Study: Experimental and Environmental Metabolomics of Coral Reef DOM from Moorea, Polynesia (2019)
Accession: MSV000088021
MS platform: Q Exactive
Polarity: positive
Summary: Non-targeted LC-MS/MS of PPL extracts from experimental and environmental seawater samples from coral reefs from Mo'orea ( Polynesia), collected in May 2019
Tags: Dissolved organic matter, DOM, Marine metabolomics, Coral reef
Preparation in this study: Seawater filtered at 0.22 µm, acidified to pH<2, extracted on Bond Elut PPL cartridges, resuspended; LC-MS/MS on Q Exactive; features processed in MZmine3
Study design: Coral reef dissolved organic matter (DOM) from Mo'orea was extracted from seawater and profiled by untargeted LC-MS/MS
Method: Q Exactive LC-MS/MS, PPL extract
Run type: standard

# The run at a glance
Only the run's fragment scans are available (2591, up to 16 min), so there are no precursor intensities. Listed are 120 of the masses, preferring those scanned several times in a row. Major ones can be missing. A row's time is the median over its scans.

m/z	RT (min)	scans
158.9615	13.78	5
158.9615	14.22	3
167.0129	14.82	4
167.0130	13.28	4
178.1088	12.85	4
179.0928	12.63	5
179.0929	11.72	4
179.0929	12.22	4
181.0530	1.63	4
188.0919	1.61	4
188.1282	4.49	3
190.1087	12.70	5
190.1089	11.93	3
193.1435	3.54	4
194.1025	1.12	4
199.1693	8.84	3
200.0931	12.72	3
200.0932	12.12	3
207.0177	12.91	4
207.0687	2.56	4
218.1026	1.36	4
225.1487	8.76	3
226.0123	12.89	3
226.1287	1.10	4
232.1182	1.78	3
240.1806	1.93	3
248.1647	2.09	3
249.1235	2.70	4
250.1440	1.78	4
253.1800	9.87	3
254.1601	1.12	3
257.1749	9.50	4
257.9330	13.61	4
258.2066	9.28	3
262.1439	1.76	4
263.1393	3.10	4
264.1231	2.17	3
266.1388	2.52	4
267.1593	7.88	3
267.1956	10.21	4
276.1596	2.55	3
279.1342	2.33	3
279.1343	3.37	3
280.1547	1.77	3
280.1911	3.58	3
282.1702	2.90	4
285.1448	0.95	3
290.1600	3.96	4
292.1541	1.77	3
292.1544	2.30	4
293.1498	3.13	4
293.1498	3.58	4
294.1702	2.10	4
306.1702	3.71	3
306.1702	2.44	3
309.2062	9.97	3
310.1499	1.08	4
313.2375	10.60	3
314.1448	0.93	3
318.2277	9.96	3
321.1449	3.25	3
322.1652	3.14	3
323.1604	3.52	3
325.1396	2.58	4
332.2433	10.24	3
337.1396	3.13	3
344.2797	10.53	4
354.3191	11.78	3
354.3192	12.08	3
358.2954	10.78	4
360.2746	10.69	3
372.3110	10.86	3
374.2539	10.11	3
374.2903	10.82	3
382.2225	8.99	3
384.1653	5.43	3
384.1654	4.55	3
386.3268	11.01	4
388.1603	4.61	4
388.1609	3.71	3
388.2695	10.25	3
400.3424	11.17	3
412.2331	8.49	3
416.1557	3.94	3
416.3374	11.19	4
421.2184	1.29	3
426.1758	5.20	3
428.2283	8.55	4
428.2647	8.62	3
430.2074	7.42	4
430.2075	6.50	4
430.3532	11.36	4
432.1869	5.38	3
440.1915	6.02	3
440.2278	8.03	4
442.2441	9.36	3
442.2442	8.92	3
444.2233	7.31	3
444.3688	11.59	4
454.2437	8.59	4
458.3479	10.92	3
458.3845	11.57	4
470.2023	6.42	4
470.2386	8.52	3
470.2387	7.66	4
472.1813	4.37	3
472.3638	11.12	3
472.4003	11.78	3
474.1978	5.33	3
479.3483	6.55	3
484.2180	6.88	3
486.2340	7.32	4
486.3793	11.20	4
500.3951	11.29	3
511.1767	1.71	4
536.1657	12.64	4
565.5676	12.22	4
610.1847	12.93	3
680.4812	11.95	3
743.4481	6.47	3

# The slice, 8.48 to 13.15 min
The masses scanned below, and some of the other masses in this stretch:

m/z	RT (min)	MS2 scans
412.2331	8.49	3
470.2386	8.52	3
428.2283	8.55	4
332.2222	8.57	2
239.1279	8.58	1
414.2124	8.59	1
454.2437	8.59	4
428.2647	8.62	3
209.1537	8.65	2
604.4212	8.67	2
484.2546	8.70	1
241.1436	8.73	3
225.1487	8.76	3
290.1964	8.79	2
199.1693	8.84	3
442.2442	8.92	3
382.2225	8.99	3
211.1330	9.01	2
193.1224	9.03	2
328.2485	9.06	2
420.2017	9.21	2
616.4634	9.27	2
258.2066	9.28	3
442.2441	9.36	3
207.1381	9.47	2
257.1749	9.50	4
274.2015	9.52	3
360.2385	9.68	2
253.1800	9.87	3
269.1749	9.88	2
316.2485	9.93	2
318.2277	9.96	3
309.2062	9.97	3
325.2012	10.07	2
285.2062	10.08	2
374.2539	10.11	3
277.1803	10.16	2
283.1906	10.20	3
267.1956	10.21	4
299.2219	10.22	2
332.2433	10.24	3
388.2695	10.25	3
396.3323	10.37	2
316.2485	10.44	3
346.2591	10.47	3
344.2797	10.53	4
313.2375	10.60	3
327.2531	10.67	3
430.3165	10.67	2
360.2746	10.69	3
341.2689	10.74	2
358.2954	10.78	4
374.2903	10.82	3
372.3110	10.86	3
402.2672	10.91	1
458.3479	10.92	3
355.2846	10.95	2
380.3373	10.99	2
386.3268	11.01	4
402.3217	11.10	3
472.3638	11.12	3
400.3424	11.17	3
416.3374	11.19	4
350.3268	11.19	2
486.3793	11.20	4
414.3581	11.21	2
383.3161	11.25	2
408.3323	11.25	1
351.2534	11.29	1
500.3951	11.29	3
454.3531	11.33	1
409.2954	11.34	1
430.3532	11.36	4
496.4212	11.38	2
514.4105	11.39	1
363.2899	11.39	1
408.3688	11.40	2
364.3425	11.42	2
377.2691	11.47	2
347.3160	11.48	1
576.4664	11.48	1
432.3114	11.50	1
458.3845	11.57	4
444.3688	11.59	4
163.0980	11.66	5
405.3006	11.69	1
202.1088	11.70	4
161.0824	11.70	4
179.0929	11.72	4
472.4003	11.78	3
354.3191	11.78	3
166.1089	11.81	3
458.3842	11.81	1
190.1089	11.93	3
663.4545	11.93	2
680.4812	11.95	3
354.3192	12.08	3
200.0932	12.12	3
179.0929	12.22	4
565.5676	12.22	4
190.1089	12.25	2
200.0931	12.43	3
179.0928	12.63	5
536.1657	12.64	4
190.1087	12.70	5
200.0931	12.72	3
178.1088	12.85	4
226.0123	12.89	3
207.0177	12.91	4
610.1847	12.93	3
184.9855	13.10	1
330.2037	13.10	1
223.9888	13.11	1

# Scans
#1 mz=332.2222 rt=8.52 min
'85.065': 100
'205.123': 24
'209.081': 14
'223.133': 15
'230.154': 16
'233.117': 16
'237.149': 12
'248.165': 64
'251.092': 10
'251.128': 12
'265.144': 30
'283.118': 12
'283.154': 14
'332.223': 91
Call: Composition C20H30NO3+; not identified further. Confidence 1.00.
Fragment ions:
- 85.065 = C5H9O+
- 205.123 = C13H17O2+ (C7H13NO lost)
- 223.133 = C13H19O3+ (C7H11N lost)
- 230.154 = C15H20NO+ (C5H10O2 lost)
- 233.117 = C14H17O3+ (C6H13N lost)
- 237.149 = C14H21O3+ (C6H9N lost)
- 248.165 = C15H22NO2+ (C5H8O lost)
- 332.223 = precursor

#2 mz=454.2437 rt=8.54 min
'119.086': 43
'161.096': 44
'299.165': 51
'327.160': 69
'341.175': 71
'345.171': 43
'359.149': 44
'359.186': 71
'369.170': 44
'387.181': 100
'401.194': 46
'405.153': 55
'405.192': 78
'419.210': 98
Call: Likely formula C23H32O8 ([M+NH4]+, ion C23H36NO8+). Confidence 0.97.
Fragment ions:
- 119.086 = C9H11+
- 161.096 = C11H13O+
- 327.160 = C20H23O4+
- 341.175 = C21H25O4+
- 345.171 = C20H25O5+
- 359.149 = C20H23O6+
- 359.186 = C21H27O5+
- 369.170 = C22H25O5+
- 387.181 = C22H27O6+
- 405.192 = C22H29O7+

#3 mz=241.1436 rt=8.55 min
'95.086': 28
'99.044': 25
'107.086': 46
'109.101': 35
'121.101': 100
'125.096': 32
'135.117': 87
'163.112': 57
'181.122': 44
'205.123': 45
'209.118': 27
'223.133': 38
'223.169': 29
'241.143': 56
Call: Likely formula C13H20O4 ([M+H]+, ion C13H21O4+). Confidence 0.94.
Fragment ions:
- 95.086 = C7H11+ (C6H10O4 lost)
- 99.044 = C5H7O2+ (C8H14O2 lost)
- 107.086 = C8H11+ (C5H10O4 lost)
- 109.101 = C8H13+ (C5H8O4 lost)
- 121.101 = C9H13+ (C4H8O4 lost)
- 125.096 = C8H13O+ (C5H8O3 lost)
- 135.117 = C10H15+ (C3H6O4 lost)
- 163.112 = C11H15O+ (C2H6O3 lost)
- 181.122 = C11H17O2+ (C2H4O2 lost)
- 205.123 = C13H17O2+ (2 H2O lost)
- 209.118 = C12H17O3+ (CH4O lost)
- 223.133 = C13H19O3+ (H2O lost)
- 241.143 = precursor

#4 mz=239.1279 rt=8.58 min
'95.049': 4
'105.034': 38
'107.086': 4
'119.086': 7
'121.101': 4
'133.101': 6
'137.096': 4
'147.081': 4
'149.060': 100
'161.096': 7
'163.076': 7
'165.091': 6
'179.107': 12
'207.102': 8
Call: Likely formula C13H18O4 ([M+H]+, ion C13H19O4+). Confidence 0.95. Likely class: Benzene and substituted derivatives.
Fragment ions:
- 105.034 = C7H5O+ (C6H14O3 lost)
- 119.086 = C9H11+ (C4H8O4 lost)
- 133.101 = C10H13+ (C3H6O4 lost)
- 137.096 = C9H13O+ (C4H6O3 lost)
- 147.081 = C10H11O+ (C3H8O3 lost)
- 149.060 = C9H9O2+ (C4H10O2 lost)
- 161.096 = C11H13O+ (C2H6O3 lost)
- 163.076 = C10H11O2+ (C3H8O2 lost)
- 165.091 = C10H13O2+ (C3H6O2 lost)
- 179.107 = C11H15O2+ (C2H4O2 lost)
- 207.102 = C12H15O3+ (CH4O lost)

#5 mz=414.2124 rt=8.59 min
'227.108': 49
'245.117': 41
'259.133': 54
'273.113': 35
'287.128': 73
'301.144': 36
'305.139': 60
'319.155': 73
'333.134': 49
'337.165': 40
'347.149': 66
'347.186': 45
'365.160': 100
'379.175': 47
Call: Likely formula C20H28O8 ([M+NH4]+, ion C20H32NO8+). Confidence 0.98.
Fragment ions:
- 227.108 = C15H15O2+
- 287.128 = C17H19O4+
- 301.144 = C18H21O4+
- 305.139 = C17H21O5+
- 319.155 = C18H23O5+
- 333.134 = C18H21O6+
- 337.165 = C18H25O6+ (C2H7NO2 lost)
- 347.149 = C19H23O6+
- 365.160 = C19H25O7+
- 379.175 = C20H27O7+ (H2O + NH3 lost)

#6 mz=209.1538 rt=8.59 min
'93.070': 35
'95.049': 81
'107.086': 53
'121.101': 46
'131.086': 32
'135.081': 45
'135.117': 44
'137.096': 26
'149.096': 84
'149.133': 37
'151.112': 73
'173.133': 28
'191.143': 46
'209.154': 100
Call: Composition C13H21O2+; not identified further. Confidence 1.00.
Fragment ions:
- 93.070 = C7H9+ (C6H12O2 lost)
- 95.049 = C6H7O+ (C7H14O lost)
- 107.086 = C8H11+ (C5H10O2 lost)
- 121.101 = C9H13+ (C4H8O2 lost)
- 131.086 = C10H11+
- 135.081 = C9H11O+ (C4H10O lost)
- 135.117 = C10H15+ (C3H6O2 lost)
- 137.096 = C9H13O+ (C4H8O lost)
- 149.096 = C10H13O+ (C3H8O lost)
- 149.133 = C11H17+ (C2H4O2 lost)
- 151.112 = C10H15O+ (C3H6O lost)
- 173.133 = C13H17+ (2 H2O lost)
- 191.143 = C13H19O+ (H2O lost)
- 209.154 = precursor

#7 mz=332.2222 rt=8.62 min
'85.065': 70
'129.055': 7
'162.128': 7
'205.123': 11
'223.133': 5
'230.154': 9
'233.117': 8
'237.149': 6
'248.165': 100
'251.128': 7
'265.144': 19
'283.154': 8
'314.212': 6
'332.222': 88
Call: Composition C20H30NO3+; not identified further. Confidence 1.00.
Fragment ions:
- 85.065 = C5H9O+
- 129.055 = C6H9O3+
- 162.128 = C11H16N+ (C9H14O3 lost)
- 205.123 = C13H17O2+ (C7H13NO lost)
- 223.133 = C13H19O3+ (C7H11N lost)
- 230.154 = C15H20NO+ (C5H10O2 lost)
- 233.117 = C14H17O3+ (C6H13N lost)
- 237.149 = C14H21O3+ (C6H9N lost)
- 248.165 = C15H22NO2+ (C5H8O lost)
- 314.212 = C20H28NO2+ (H2O lost)
- 332.222 = precursor

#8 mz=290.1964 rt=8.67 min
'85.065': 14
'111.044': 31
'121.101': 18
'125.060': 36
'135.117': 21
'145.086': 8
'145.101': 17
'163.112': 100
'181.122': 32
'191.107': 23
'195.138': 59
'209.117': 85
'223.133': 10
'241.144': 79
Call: Composition C14H28NO5+; not identified further. Confidence 1.00.
Fragment ions:
- 85.065 = C5H9O+
- 111.044 = C6H7O2+
- 121.101 = C9H13+
- 125.060 = C7H9O2+
- 135.117 = C10H15+
- 145.086 = C7H13O3+ (C7H15NO2 lost)
- 145.101 = C11H13+
- 163.112 = C11H15O+
- 181.122 = C11H17O2+
- 191.107 = C12H15O2+
- 195.138 = C12H19O2+
- 209.117 = C12H17O3+
- 223.133 = C13H19O3+
- 241.144 = C13H21O4+

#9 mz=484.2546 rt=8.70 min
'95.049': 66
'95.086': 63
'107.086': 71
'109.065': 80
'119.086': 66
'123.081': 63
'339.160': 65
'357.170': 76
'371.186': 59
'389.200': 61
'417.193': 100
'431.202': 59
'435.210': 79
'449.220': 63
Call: Likely formula C24H34O9 ([M+NH4]+, ion C24H38NO9+). Confidence 0.96.
Fragment ions:
- 95.049 = C6H7O+
- 95.086 = C7H11+
- 107.086 = C8H11+
- 109.065 = C7H9O+
- 119.086 = C9H11+
- 123.081 = C8H11O+
- 339.160 = C21H23O4+
- 357.170 = C21H25O5+
- 371.186 = C22H27O5+
- 417.193 = C23H29O7+

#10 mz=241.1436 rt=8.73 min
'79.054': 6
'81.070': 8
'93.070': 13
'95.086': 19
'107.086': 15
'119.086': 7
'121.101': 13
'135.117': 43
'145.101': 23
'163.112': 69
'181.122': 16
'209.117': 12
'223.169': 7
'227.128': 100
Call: Composition C13H21O4+; not identified further. Confidence 1.00.
Fragment ions:
- 79.054 = C6H7+ (C7H14O4 lost)
- 81.070 = C6H9+ (C7H12O4 lost)
- 93.070 = C7H9+ (C6H12O4 lost)
- 95.086 = C7H11+ (C6H10O4 lost)
- 107.086 = C8H11+ (C5H10O4 lost)
- 119.086 = C9H11+ (C4H10O4 lost)
- 121.101 = C9H13+ (C4H8O4 lost)
- 135.117 = C10H15+ (C3H6O4 lost)
- 145.101 = C11H13+
- 163.112 = C11H15O+ (C2H6O3 lost)
- 181.122 = C11H17O2+ (C2H4O2 lost)
- 209.117 = C12H17O3+ (CH4O lost)
- 227.128 = C12H19O4+ (CH2 lost)

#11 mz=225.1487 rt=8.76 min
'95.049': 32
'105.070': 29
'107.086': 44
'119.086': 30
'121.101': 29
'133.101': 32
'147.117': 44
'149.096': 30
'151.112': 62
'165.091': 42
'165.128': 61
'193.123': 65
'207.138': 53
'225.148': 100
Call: Likely formula C13H20O3 ([M+H]+, ion C13H21O3+). Confidence 0.99.
Fragment ions:
- 95.049 = C6H7O+ (C7H14O2 lost)
- 105.070 = C8H9+ (C5H12O3 lost)
- 107.086 = C8H11+ (C5H10O3 lost)
- 119.086 = C9H11+ (C4H10O3 lost)
- 121.101 = C9H13+ (C4H8O3 lost)
- 133.101 = C10H13+ (C3H8O3 lost)
- 147.117 = C11H15+ (C2H6O3 lost)
- 149.096 = C10H13O+ (C3H8O2 lost)
- 151.112 = C10H15O+ (C3H6O2 lost)
- 165.091 = C10H13O2+ (C3H8O lost)
- 165.128 = C11H17O+ (C2H4O2 lost)
- 193.123 = C12H17O2+ (CH4O lost)
- 207.138 = C13H19O2+ (H2O lost)
- 225.148 = precursor

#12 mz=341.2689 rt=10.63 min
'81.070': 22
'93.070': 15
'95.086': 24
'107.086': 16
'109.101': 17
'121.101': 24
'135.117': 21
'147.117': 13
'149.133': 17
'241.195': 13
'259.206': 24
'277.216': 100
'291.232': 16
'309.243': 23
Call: Likely formula C20H36O4 ([M+H]+, ion C20H37O4+). This scan alone may not settle the call. Confidence 0.80.
Fragment ions:
- 81.070 = C6H9+
- 93.070 = C7H9+
- 95.086 = C7H11+
- 107.086 = C8H11+
- 109.101 = C8H13+
- 121.101 = C9H13+
- 135.117 = C10H15+
- 147.117 = C11H15+
- 149.133 = C11H17+ (C9H20O4 lost)
- 241.195 = C18H25+
- 259.206 = C18H27O+
- 277.216 = C18H29O2+
- 291.232 = C19H31O2+
- 309.243 = C19H33O3+ (CH4O lost)
Ranked candidates for C20H36O4 [M+H]+:
- dimethyl (E)-octadec-9-enedioate, COC(=O)CCCCCCCC=CCCCCCCCC(=O)OC, p=0.38
- none of these, p=0.62

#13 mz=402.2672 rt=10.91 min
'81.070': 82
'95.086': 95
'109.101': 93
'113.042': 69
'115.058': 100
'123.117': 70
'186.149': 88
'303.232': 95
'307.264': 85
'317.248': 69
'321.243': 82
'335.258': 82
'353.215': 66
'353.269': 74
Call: Composition C21H40NO4S+; not identified further. This scan alone may not settle the call. Confidence 0.95.
Fragment ions:
- 81.070 = C6H9+
- 95.086 = C7H11+
- 109.101 = C8H13+
- 113.042 = C6H9S+
- 115.058 = C6H11S+
- 123.117 = C9H15+
- 186.149 = C10H20NO2+
- 303.232 = C20H31O2+
- 307.264 = C20H35O2+ (CH5NO2S lost)
- 317.248 = C21H33O2+
- 321.243 = C20H33O3+
- 335.258 = C21H35O3+
- 353.215 = C20H33O3S+
- 353.269 = C21H37O4+ (H3NS lost)

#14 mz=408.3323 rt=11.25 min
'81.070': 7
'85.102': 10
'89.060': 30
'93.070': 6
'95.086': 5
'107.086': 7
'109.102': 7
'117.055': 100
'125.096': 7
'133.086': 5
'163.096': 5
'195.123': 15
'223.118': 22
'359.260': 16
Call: Likely formula C21H42O6 ([M+NH4]+, ion C21H46NO6+). Confidence 0.96. Likely class: Carboxylic acids and derivatives.
Fragment ions:
- 81.070 = C6H9+
- 85.102 = C6H13+
- 93.070 = C7H9+
- 95.086 = C7H11+
- 107.086 = C8H11+
- 109.102 = C8H13+
- 117.055 = C5H9O3+
- 125.096 = C8H13O+
- 163.096 = C7H15O4+
- 195.123 = C8H19O5+
- 223.118 = C9H19O6+ (C12H27N lost)
Ranked candidates for C21H42O6 [M+NH4]+:
- methyl 2-[2-[2-(2-dodecoxyethoxy)ethoxy]ethoxy]acetate, CCCCCCCCCCCCOCCOCCOCCOCC(=O)OC, p=0.46
- 2-[2-[2-(2-dodecoxyethoxy)ethoxy]ethoxy]ethyl formate, CCCCCCCCCCCCOCCOCCOCCOCCOC=O, p=0.05
- none of these, p=0.49

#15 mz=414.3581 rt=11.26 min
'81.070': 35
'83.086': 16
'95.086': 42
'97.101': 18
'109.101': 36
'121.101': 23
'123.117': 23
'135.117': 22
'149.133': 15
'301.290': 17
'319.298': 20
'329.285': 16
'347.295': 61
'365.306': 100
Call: Likely formula C24H44O4 ([M+NH4]+, ion C24H48NO4+). Confidence 0.98.
Fragment ions:
- 81.070 = C6H9+
- 83.086 = C6H11+
- 95.086 = C7H11+
- 97.101 = C7H13+
- 109.101 = C8H13+
- 121.101 = C9H13+
- 123.117 = C9H15+
- 135.117 = C10H15+
- 149.133 = C11H17+
- 301.290 = C22H37+
- 329.285 = C23H37O+
- 347.295 = C23H39O2+
- 365.306 = C23H41O3+

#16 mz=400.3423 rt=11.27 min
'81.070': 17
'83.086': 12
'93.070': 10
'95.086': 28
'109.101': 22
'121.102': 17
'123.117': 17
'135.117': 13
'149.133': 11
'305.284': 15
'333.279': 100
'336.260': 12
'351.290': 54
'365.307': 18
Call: Tentatively the lipid FA 22:2;O2 methyl ester (C23H42O4, [M+NH4]+). Confidence 0.50.
Fragment ions:
- 81.070 = C6H9+
- 83.086 = C6H11+
- 93.070 = C7H9+
- 95.086 = C7H11+
- 109.101 = C8H13+
- 121.102 = C9H13+
- 123.117 = C9H15+
- 135.117 = C10H15+
- 149.133 = C11H17+
- 305.284 = C21H37O+
- 333.279 = C22H37O2+
- 351.290 = C22H39O3+

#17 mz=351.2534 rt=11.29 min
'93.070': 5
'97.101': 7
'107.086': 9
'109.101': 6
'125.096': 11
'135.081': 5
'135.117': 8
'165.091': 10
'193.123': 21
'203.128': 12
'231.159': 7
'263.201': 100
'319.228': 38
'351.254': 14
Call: Likely formula C21H34O4 ([M+H]+, ion C21H35O4+). Confidence 0.89.
Fragment ions:
- 93.070 = C7H9+
- 97.101 = C7H13+
- 107.086 = C8H11+
- 109.101 = C8H13+
- 125.096 = C8H13O+
- 135.081 = C9H11O+
- 135.117 = C10H15+
- 165.091 = C10H13O2+ (C11H22O2 lost)
- 193.123 = C12H17O2+ (C9H18O2 lost)
- 203.128 = C10H19O4+ (C11H16 lost)
- 231.159 = C12H23O4+ (C9H12 lost)
- 263.201 = C17H27O2+ (C4H8O2 lost)
- 319.228 = C20H31O3+ (CH4O lost)
- 351.254 = precursor

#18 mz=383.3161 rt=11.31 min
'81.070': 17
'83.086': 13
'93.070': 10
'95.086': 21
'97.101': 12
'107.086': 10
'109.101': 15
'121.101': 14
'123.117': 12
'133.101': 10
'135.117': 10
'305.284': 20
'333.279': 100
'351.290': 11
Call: Elutes with scan 16, and the two masses fit one molecule, C23H42O4, as [M+NH4]+ there and [M+H]+ here. The ion is then C23H43O4+.
Fragment ions:
- 81.070 = C6H9+
- 83.086 = C6H11+
- 93.070 = C7H9+
- 95.086 = C7H11+
- 97.101 = C7H13+
- 107.086 = C8H11+
- 109.101 = C8H13+
- 121.101 = C9H13+
- 123.117 = C9H15+
- 133.101 = C10H13+
- 135.117 = C10H15+
- 305.284 = C21H37O+ (C2H6O3 lost)
- 333.279 = C22H37O2+
- 351.290 = C22H39O3+ (CH4O lost)

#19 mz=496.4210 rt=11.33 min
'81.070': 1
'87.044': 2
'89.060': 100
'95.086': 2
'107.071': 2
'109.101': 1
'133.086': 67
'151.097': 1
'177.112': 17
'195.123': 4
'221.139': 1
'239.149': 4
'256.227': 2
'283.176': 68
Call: Likely formula C26H54O7 ([M+NH4]+, ion C26H58NO7+). Confidence 0.92. Likely class: Organooxygen compounds.
Fragment ions:
- 195.123 = C8H19O5+
- 239.149 = C10H23O6+
- 283.176 = C12H27O7+

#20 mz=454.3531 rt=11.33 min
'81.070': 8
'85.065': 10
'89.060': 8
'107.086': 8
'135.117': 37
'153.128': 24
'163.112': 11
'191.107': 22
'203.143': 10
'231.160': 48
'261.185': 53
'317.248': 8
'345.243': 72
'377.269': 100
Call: Composition C26H48NO5+; not identified further. Another ion of the same compound would help confirm this. Confidence 0.90.
Fragment ions:
- 81.070 = C6H9+
- 85.065 = C5H9O+
- 107.086 = C8H11+
- 135.117 = C10H15+
- 153.128 = C10H17O+
- 163.112 = C11H15O+
- 191.107 = C12H15O2+
- 203.143 = C14H19O+
- 231.160 = C12H23O4+
- 377.269 = C23H37O4+

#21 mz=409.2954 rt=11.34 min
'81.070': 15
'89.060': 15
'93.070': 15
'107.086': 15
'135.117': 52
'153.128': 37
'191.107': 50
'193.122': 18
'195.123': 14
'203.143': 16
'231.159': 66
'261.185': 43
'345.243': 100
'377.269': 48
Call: Composition C24H41O5+; not identified further. Confidence 0.96.
Fragment ions:
- 81.070 = C6H9+
- 93.070 = C7H9+
- 107.086 = C8H11+
- 135.117 = C10H15+
- 153.128 = C10H17O+
- 191.107 = C12H15O2+
- 193.122 = C12H17O2+
- 195.123 = C8H19O5+
- 203.143 = C14H19O+
- 231.159 = C12H23O4+ (C12H18O lost)
- 261.185 = C17H25O2+ (C7H16O3 lost)
- 345.243 = C22H33O3+
- 377.269 = C23H37O4+ (CH4O lost)

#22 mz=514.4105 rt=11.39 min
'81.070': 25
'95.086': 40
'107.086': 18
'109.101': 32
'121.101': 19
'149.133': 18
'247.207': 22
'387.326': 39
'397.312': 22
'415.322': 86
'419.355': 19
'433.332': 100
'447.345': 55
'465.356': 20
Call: Likely formula C29H52O6 ([M+NH4]+, ion C29H56NO6+). Confidence 0.98.
Fragment ions:
- 81.070 = C6H9+
- 95.086 = C7H11+
- 107.086 = C8H11+
- 109.101 = C8H13+
- 121.101 = C9H13+
- 149.133 = C11H17+
- 387.326 = C26H43O2+
- 415.322 = C27H43O3+
- 433.332 = C27H45O4+

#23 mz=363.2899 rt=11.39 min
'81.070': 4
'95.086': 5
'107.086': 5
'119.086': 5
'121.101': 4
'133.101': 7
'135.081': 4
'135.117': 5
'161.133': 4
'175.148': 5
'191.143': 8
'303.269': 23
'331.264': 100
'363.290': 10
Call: Composition C23H39O3+; not identified further. Confidence 1.00.
Fragment ions:
- 95.086 = C7H11+
- 107.086 = C8H11+
- 119.086 = C9H11+
- 121.101 = C9H13+
- 133.101 = C10H13+
- 135.117 = C10H15+
- 175.148 = C13H19+ (C10H20O3 lost)
- 191.143 = C13H19O+ (C10H20O2 lost)
- 303.269 = C21H35O+ (C2H4O2 lost)
- 331.264 = C22H35O2+ (CH4O lost)
- 363.290 = precursor

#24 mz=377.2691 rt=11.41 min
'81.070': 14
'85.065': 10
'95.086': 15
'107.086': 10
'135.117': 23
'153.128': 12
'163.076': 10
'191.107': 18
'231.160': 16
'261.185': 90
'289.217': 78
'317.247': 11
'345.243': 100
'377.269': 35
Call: Composition C23H37O4+; not identified further. Confidence 0.99.
Fragment ions:
- 81.070 = C6H9+
- 85.065 = C5H9O+
- 95.086 = C7H11+
- 107.086 = C8H11+
- 135.117 = C10H15+
- 153.128 = C10H17O+
- 163.076 = C10H11O2+
- 191.107 = C12H15O2+ (C11H22O2 lost)
- 231.160 = C12H23O4+ (C11H14 lost)
- 261.185 = C17H25O2+ (C6H12O2 lost)
- 289.217 = C19H29O2+ (C4H8O2 lost)
- 345.243 = C22H33O3+ (CH4O lost)
- 377.269 = precursor

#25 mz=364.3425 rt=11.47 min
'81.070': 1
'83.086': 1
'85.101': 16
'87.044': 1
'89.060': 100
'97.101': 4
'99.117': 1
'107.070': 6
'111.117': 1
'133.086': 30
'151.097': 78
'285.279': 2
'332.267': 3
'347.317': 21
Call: [M+NH4]+ of C20H42O4; a weak lead is 2-[2-(2-tetradecoxyethoxy)ethoxy]ethanol, CCCCCCCCCCCCCCOCCOCCOCCO or something close to it. Confidence 0.61. Likely class: Organooxygen compounds.
Fragment ions:
- 85.101 = C6H13+
- 107.070 = C4H11O3+
- 151.097 = C6H15O4+
- 347.317 = C20H43O4+ (NH3 lost)

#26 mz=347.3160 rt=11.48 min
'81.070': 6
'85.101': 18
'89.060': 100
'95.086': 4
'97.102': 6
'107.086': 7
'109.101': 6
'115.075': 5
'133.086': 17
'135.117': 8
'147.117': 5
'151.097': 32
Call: Comes out with scan 25, and together they fit one molecule, C20H42O4, as [M+NH4]+ there and [M+H]+ here. So this ion is probably C20H43O4+.
Fragment ions:
- 81.070 = C6H9+
- 85.101 = C6H13+
- 95.086 = C7H11+
- 97.102 = C7H13+
- 107.086 = C8H11+
- 109.101 = C8H13+
- 115.075 = C6H11O2+
- 135.117 = C10H15+
- 147.117 = C11H15+
- 151.097 = C6H15O4+ (C14H28 lost)

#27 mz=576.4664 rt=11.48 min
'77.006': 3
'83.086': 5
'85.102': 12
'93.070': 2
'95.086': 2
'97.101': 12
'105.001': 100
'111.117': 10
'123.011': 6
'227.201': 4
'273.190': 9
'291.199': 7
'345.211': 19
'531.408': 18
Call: Likely formula C32H62O5S ([M+NH4]+, ion C32H66NO5S+). Confidence 0.94. Likely class: Carboxylic acids and derivatives.
Fragment ions:
- 83.086 = C6H11+
- 85.102 = C6H13+
- 97.101 = C7H13+
- 105.001 = C3H5O2S+
- 111.117 = C8H15+
- 123.011 = C3H7O3S+
- 291.199 = C15H31O3S+
- 531.408 = C30H59O5S+ (C2H7N lost)

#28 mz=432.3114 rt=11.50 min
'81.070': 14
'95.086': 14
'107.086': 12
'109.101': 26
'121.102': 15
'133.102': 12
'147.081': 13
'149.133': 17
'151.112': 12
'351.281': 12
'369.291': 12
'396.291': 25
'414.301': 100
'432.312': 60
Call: Composition C26H42NO4+; not identified further. Confidence 1.00.
Fragment ions:
- 81.070 = C6H9+
- 95.086 = C7H11+
- 107.086 = C8H11+
- 109.101 = C8H13+
- 121.102 = C9H13+
- 133.102 = C10H13+
- 147.081 = C10H11O+
- 149.133 = C11H17+
- 151.112 = C10H15O+
- 396.291 = C26H38NO2+ (2 H2O lost)
- 414.301 = C26H40NO3+ (H2O lost)
- 432.312 = precursor

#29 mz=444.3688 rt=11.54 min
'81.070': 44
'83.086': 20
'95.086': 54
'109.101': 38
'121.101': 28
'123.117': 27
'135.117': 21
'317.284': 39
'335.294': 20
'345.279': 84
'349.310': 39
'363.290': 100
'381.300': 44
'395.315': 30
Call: Likely formula C25H46O5 ([M+NH4]+, ion C25H50NO5+). Confidence 0.99. Likely class: Fatty Acyls.
Fragment ions:
- 81.070 = C6H9+
- 83.086 = C6H11+
- 95.086 = C7H11+
- 109.101 = C8H13+
- 121.101 = C9H13+
- 123.117 = C9H15+
- 135.117 = C10H15+
- 317.284 = C22H37O+
- 335.294 = C22H39O2+
- 345.279 = C23H37O2+
- 349.310 = C23H41O2+
- 363.290 = C23H39O3+
- 381.300 = C23H41O4+
- 395.315 = C24H43O4+

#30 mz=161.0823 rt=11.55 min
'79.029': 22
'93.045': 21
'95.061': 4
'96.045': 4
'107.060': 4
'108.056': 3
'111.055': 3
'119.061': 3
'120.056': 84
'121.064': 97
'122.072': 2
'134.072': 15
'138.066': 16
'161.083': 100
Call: Composition C8H9N4+; not identified further. Confidence 1.00.
Fragment ions:
- 79.029 = C4H3N2+ (C4H6N2 lost)
- 93.045 = C5H5N2+ (C3H4N2 lost)
- 95.061 = C5H7N2+ (C3H2N2 lost)
- 107.060 = C6H7N2+ (C2H2N2 lost)
- 120.056 = C6H6N3+ (C2H3N lost)
- 121.064 = C6H7N3+•
- 134.072 = C7H8N3+ (HCN lost)
- 161.083 = precursor

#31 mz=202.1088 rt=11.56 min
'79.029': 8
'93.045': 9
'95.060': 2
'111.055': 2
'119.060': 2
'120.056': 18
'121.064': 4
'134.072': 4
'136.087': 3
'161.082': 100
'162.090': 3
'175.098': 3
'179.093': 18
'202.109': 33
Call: Composition C10H12N5+; not identified further. Confidence 0.99.
Fragment ions:
- 79.029 = C4H3N2+ (C6H9N3 lost)
- 93.045 = C5H5N2+ (C5H7N3 lost)
- 120.056 = C6H6N3+ (C4H6N2 lost)
- 134.072 = C7H8N3+ (C3H4N2 lost)
- 161.082 = C8H9N4+ (C2H3N lost)
- 202.109 = precursor

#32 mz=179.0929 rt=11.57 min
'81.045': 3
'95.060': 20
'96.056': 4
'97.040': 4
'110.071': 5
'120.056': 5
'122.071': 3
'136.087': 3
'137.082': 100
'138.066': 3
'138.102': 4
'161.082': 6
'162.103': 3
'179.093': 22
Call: Composition C8H11N4O+; not identified further. Confidence 1.00.
Fragment ions:
- 95.060 = C5H7N2+ (C3H4N2O lost)
- 96.056 = C4H6N3+ (C4H5NO lost)
- 97.040 = C4H5N2O+ (C4H6N2 lost)
- 110.071 = C5H8N3+ (C3H3NO lost)
- 120.056 = C6H6N3+ (C2H5NO lost)
- 137.082 = C6H9N4+ (C2H2O lost)
- 161.082 = C8H9N4+ (H2O lost)
- 179.093 = precursor

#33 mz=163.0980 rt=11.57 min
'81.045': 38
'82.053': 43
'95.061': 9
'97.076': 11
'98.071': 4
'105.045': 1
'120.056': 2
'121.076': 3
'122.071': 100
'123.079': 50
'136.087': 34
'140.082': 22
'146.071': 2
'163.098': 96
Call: Composition C8H11N4+; not identified further. Confidence 1.00.
Fragment ions:
- 81.045 = C4H5N2+ (C4H6N2 lost)
- 95.061 = C5H7N2+ (C3H4N2 lost)
- 97.076 = C5H9N2+ (C3H2N2 lost)
- 122.071 = C6H8N3+ (C2H3N lost)
- 123.079 = C6H9N3+•
- 136.087 = C7H10N3+ (HCN lost)
- 163.098 = precursor

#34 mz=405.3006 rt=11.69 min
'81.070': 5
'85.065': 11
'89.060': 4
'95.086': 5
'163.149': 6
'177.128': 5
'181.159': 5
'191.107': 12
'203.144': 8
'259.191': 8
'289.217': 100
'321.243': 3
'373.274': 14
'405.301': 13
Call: Composition C25H41O4+; not identified further. Confidence 0.97.
Fragment ions:
- 81.070 = C6H9+
- 85.065 = C5H9O+
- 95.086 = C7H11+
- 163.149 = C12H19+
- 177.128 = C12H17O+
- 181.159 = C12H21O+
- 191.107 = C12H15O2+
- 203.144 = C14H19O+
- 259.191 = C14H27O4+ (C11H14 lost)
- 289.217 = C19H29O2+ (C6H12O2 lost)
- 373.274 = C24H37O3+ (CH4O lost)
- 405.301 = precursor

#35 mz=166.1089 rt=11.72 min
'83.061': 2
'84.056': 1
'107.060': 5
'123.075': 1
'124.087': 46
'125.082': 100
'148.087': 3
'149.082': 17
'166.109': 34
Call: Composition C7H12N5+; not identified further. Confidence 1.00.
Fragment ions:
- 107.060 = C6H7N2+ (CH5N3 lost)
- 124.087 = C6H10N3+ (CH2N2 lost)
- 125.082 = C5H9N4+ (C2H3N lost)
- 149.082 = C7H9N4+ (NH3 lost)
- 166.109 = precursor

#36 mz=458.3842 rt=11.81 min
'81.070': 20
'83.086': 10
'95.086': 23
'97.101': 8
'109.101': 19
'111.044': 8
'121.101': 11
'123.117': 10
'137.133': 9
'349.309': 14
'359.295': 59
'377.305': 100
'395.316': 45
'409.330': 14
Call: Likely formula C26H48O5 ([M+NH4]+, ion C26H52NO5+). Confidence 0.97.
Fragment ions:
- 81.070 = C6H9+
- 83.086 = C6H11+
- 95.086 = C7H11+
- 97.101 = C7H13+
- 109.101 = C8H13+
- 111.044 = C6H7O2+
- 121.101 = C9H13+
- 123.117 = C9H15+
- 137.133 = C10H17+
- 359.295 = C24H39O2+
- 377.305 = C24H41O3+
- 395.316 = C24H43O4+

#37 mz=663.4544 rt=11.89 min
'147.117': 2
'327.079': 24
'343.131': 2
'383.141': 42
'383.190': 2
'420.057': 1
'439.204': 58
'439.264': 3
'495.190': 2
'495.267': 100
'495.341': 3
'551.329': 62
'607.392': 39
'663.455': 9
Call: Neutral formula C42H63O4P ([M+H]+); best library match Tris(2,4-di-tert-butylphenyl)phosphate, SMILES CC(C)(C)c1ccc(OP(=O)(Oc2ccc(C(C)(C)C)cc2C(C)(C)C)Oc2ccc(C(C)(C)C)cc2C(C)(C)C)c(C(C)(C)C)c1. Compound class: Organic acids and derivatives / Organic phosphoric acids and derivatives.
Fragment ions:
- 383.141 = C22H24O4P+
- 439.204 = C26H32O4P+
- 495.267 = C30H40O4P+ (C12H24 lost)
- 551.329 = C34H48O4P+ (C8H16 lost)
- 607.392 = C38H56O4P+ (C4H8 lost)
- 663.455 = precursor

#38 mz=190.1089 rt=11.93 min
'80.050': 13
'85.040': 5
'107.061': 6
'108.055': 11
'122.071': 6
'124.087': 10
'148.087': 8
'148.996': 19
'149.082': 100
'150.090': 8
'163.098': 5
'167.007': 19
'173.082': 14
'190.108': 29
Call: Composition C9H12N5+; not identified further. Confidence 0.99.
Fragment ions:
- 80.050 = C5H6N+ (C4H6N4 lost)
- 107.061 = C6H7N2+ (C3H5N3 lost)
- 108.055 = C5H6N3+ (C4H6N2 lost)
- 122.071 = C6H8N3+ (C3H4N2 lost)
- 124.087 = C6H10N3+ (C3H2N2 lost)
- 148.087 = C8H10N3+ (CH2N2 lost)
- 149.082 = C7H9N4+ (C2H3N lost)
- 163.098 = C8H11N4+ (HCN lost)
- 173.082 = C9H9N4+ (NH3 lost)
- 190.108 = precursor

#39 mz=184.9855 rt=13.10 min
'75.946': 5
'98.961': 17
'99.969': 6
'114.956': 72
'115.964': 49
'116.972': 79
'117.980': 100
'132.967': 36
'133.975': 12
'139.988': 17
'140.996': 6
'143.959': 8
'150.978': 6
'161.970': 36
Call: Likely inorganic or metal-containing ion. Confidence 0.80.

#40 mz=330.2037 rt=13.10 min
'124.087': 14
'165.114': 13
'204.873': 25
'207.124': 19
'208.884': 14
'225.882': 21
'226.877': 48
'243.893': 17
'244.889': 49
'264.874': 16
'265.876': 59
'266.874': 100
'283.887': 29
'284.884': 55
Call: Ion formula probably C16H24N7O+. Another ion of the same compound would help confirm this. Some main peaks are unassigned, so the spectrum may be mixed.

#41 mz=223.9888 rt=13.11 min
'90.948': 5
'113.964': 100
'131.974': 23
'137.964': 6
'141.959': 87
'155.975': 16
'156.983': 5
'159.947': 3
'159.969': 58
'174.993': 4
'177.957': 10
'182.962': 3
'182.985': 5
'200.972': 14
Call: Likely inorganic or metal-containing ion. Confidence 0.80.

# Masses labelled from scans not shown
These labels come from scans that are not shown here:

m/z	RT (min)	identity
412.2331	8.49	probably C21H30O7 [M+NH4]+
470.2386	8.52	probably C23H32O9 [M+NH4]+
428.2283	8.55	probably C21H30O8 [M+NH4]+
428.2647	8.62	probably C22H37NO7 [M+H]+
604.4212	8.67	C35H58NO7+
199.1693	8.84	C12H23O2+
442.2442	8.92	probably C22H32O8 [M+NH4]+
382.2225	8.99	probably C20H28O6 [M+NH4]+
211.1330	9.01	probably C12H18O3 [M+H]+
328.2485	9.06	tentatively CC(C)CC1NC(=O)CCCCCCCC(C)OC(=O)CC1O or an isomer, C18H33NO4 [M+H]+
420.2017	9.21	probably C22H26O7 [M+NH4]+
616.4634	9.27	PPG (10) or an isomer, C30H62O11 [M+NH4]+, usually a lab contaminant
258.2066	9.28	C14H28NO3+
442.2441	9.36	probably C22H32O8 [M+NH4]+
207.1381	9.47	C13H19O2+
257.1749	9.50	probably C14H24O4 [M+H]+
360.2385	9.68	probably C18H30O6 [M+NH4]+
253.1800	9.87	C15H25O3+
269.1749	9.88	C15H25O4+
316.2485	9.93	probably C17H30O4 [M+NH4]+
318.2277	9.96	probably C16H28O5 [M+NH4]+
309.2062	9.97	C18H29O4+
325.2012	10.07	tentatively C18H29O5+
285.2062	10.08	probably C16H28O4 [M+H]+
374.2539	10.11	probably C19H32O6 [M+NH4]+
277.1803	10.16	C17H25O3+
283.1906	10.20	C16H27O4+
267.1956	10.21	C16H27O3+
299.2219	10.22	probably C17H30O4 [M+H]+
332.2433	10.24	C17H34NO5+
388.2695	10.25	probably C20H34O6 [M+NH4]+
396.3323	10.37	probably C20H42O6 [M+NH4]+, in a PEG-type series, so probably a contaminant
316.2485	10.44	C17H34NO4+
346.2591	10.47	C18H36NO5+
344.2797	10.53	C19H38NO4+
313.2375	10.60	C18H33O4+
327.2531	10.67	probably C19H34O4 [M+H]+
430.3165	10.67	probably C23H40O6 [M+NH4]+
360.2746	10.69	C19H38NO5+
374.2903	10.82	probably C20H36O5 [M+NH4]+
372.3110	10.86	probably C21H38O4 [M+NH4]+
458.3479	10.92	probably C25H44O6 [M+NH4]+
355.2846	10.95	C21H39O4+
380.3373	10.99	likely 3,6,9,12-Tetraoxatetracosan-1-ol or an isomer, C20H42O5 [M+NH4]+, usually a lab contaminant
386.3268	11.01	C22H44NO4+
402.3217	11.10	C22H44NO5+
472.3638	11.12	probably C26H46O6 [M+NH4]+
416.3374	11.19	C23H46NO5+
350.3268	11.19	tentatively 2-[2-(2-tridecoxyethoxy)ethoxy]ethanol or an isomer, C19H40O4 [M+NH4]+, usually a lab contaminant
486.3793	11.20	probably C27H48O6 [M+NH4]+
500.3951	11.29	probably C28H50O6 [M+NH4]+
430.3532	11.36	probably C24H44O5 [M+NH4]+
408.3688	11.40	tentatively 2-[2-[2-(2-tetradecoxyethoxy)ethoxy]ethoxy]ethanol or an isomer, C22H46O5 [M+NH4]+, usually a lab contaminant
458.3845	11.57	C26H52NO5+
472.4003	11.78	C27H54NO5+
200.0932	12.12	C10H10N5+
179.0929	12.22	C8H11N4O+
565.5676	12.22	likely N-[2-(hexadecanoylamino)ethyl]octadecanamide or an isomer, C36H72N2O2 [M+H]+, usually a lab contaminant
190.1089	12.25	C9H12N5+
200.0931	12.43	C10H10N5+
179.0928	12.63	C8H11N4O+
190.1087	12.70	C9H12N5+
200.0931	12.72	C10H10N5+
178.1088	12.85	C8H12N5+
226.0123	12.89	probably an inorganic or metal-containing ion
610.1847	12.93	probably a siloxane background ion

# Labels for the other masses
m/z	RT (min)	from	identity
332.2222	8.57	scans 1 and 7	C20H30NO3+
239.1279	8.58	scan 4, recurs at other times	probably C13H18O4 [M+H]+ (perhaps background, or a peak's tail)
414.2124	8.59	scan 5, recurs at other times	probably C20H28O8 [M+NH4]+ (perhaps background, or a peak's tail)
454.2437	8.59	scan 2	probably C23H32O8 [M+NH4]+
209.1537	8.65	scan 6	C13H21O2+
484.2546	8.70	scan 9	probably C24H34O9 [M+NH4]+
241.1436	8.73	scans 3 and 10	probably C13H20O4 [M+H]+
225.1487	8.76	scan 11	probably C13H20O3 [M+H]+
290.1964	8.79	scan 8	C14H28NO5+
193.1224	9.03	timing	probably [M+H-H2O]+ of the molecule that gives 211.1330 (C12H18O3)
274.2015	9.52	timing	probably [M+NH4]+ of the molecule that gives 257.1749 (C14H24O4)
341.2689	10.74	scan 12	probably C20H36O4 [M+H]+
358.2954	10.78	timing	probably [M+NH4]+ of the molecule that gives 341.2689 (C20H36O4)
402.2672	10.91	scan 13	probably C21H40NO4S+
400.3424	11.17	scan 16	tentatively FA 22:2;O2 methyl ester, C23H42O4 [M+NH4]+
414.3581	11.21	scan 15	probably C24H44O4 [M+NH4]+
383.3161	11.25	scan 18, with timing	probably [M+H]+ of the molecule that gives 400.3424 (tentatively FA 22:2;O2 methyl ester)
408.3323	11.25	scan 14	probably C21H42O6 [M+NH4]+
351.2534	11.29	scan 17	probably C21H34O4 [M+H]+
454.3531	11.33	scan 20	probably C26H48NO5+
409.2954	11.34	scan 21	C24H41O5+
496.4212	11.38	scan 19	probably C26H54O7 [M+NH4]+, in a PEG-type series, so probably a contaminant
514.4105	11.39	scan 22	probably C29H52O6 [M+NH4]+
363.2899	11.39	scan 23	C23H39O3+
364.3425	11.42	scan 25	tentatively 2-[2-(2-tetradecoxyethoxy)ethoxy]ethanol or an isomer, C20H42O4 [M+NH4]+, usually a lab contaminant
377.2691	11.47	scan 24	C23H37O4+
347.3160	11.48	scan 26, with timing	probably [M+H]+ of the molecule that gives 364.3425 (tentatively 2-[2-(2-tetradecoxyethoxy)ethoxy]ethanol or an isomer), usually a lab contaminant
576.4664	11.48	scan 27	probably C32H62O5S [M+NH4]+
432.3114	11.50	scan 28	C26H42NO4+
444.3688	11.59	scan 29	probably C25H46O5 [M+NH4]+
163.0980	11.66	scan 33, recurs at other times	C8H11N4+ (perhaps background, or a peak's tail)
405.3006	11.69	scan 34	C25H41O4+
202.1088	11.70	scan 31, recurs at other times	C10H12N5+ (perhaps background, or a peak's tail)
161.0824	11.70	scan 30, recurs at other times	C8H9N4+ (perhaps background, or a peak's tail)
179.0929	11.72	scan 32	C8H11N4O+
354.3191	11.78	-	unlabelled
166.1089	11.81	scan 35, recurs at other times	C7H12N5+ (perhaps background, or a peak's tail)
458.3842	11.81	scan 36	probably C26H48O5 [M+NH4]+
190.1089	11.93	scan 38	C9H12N5+
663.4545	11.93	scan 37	putatively Tris(2,4-di-tert-butylphenyl)phosphate, C42H63O4P [M+H]+, usually a lab contaminant
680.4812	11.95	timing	probably [M+NH4]+ of the molecule that gives 663.4545 (putatively Tris(2,4-di-tert-butylphenyl)phosphate), usually a lab contaminant
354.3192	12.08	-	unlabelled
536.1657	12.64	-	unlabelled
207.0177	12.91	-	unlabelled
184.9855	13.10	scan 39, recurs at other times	probably an inorganic or metal-containing ion (perhaps background, or a peak's tail)
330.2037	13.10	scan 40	tentatively C16H24N7O+ (the spectrum may be mixed)
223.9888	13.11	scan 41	probably an inorganic or metal-containing ion

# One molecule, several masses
- At 9.01 min, 2 masses probably come from one molecule, C12H18O3: 211.1330 [M+H]+ and 193.1224 [M+H-H2O]+.
- At 9.50 min, 2 masses probably come from one molecule, C14H24O4: 257.1749 [M+H]+ and 274.2015 [M+NH4]+.
- At 10.74 min, 2 masses probably come from one molecule, C20H36O4: 341.2689 [M+H]+ and 358.2954 [M+NH4]+.
- At 11.17 min, 2 masses probably come from one molecule, tentatively FA 22:2;O2 methyl ester (C23H42O4): 400.3424 [M+NH4]+ and 383.3161 [M+H]+.
- At 11.42 min, 2 masses probably come from one molecule, tentatively 2-[2-(2-tetradecoxyethoxy)ethoxy]ethanol or an isomer (C20H42O4), usually a lab contaminant: 364.3425 [M+NH4]+ and 347.3160 [M+H]+.
- At 11.93 min, 2 masses probably come from one molecule, putatively Tris(2,4-di-tert-butylphenyl)phosphate (C42H63O4P), usually a lab contaminant: 663.4545 [M+H]+ and 680.4812 [M+NH4]+.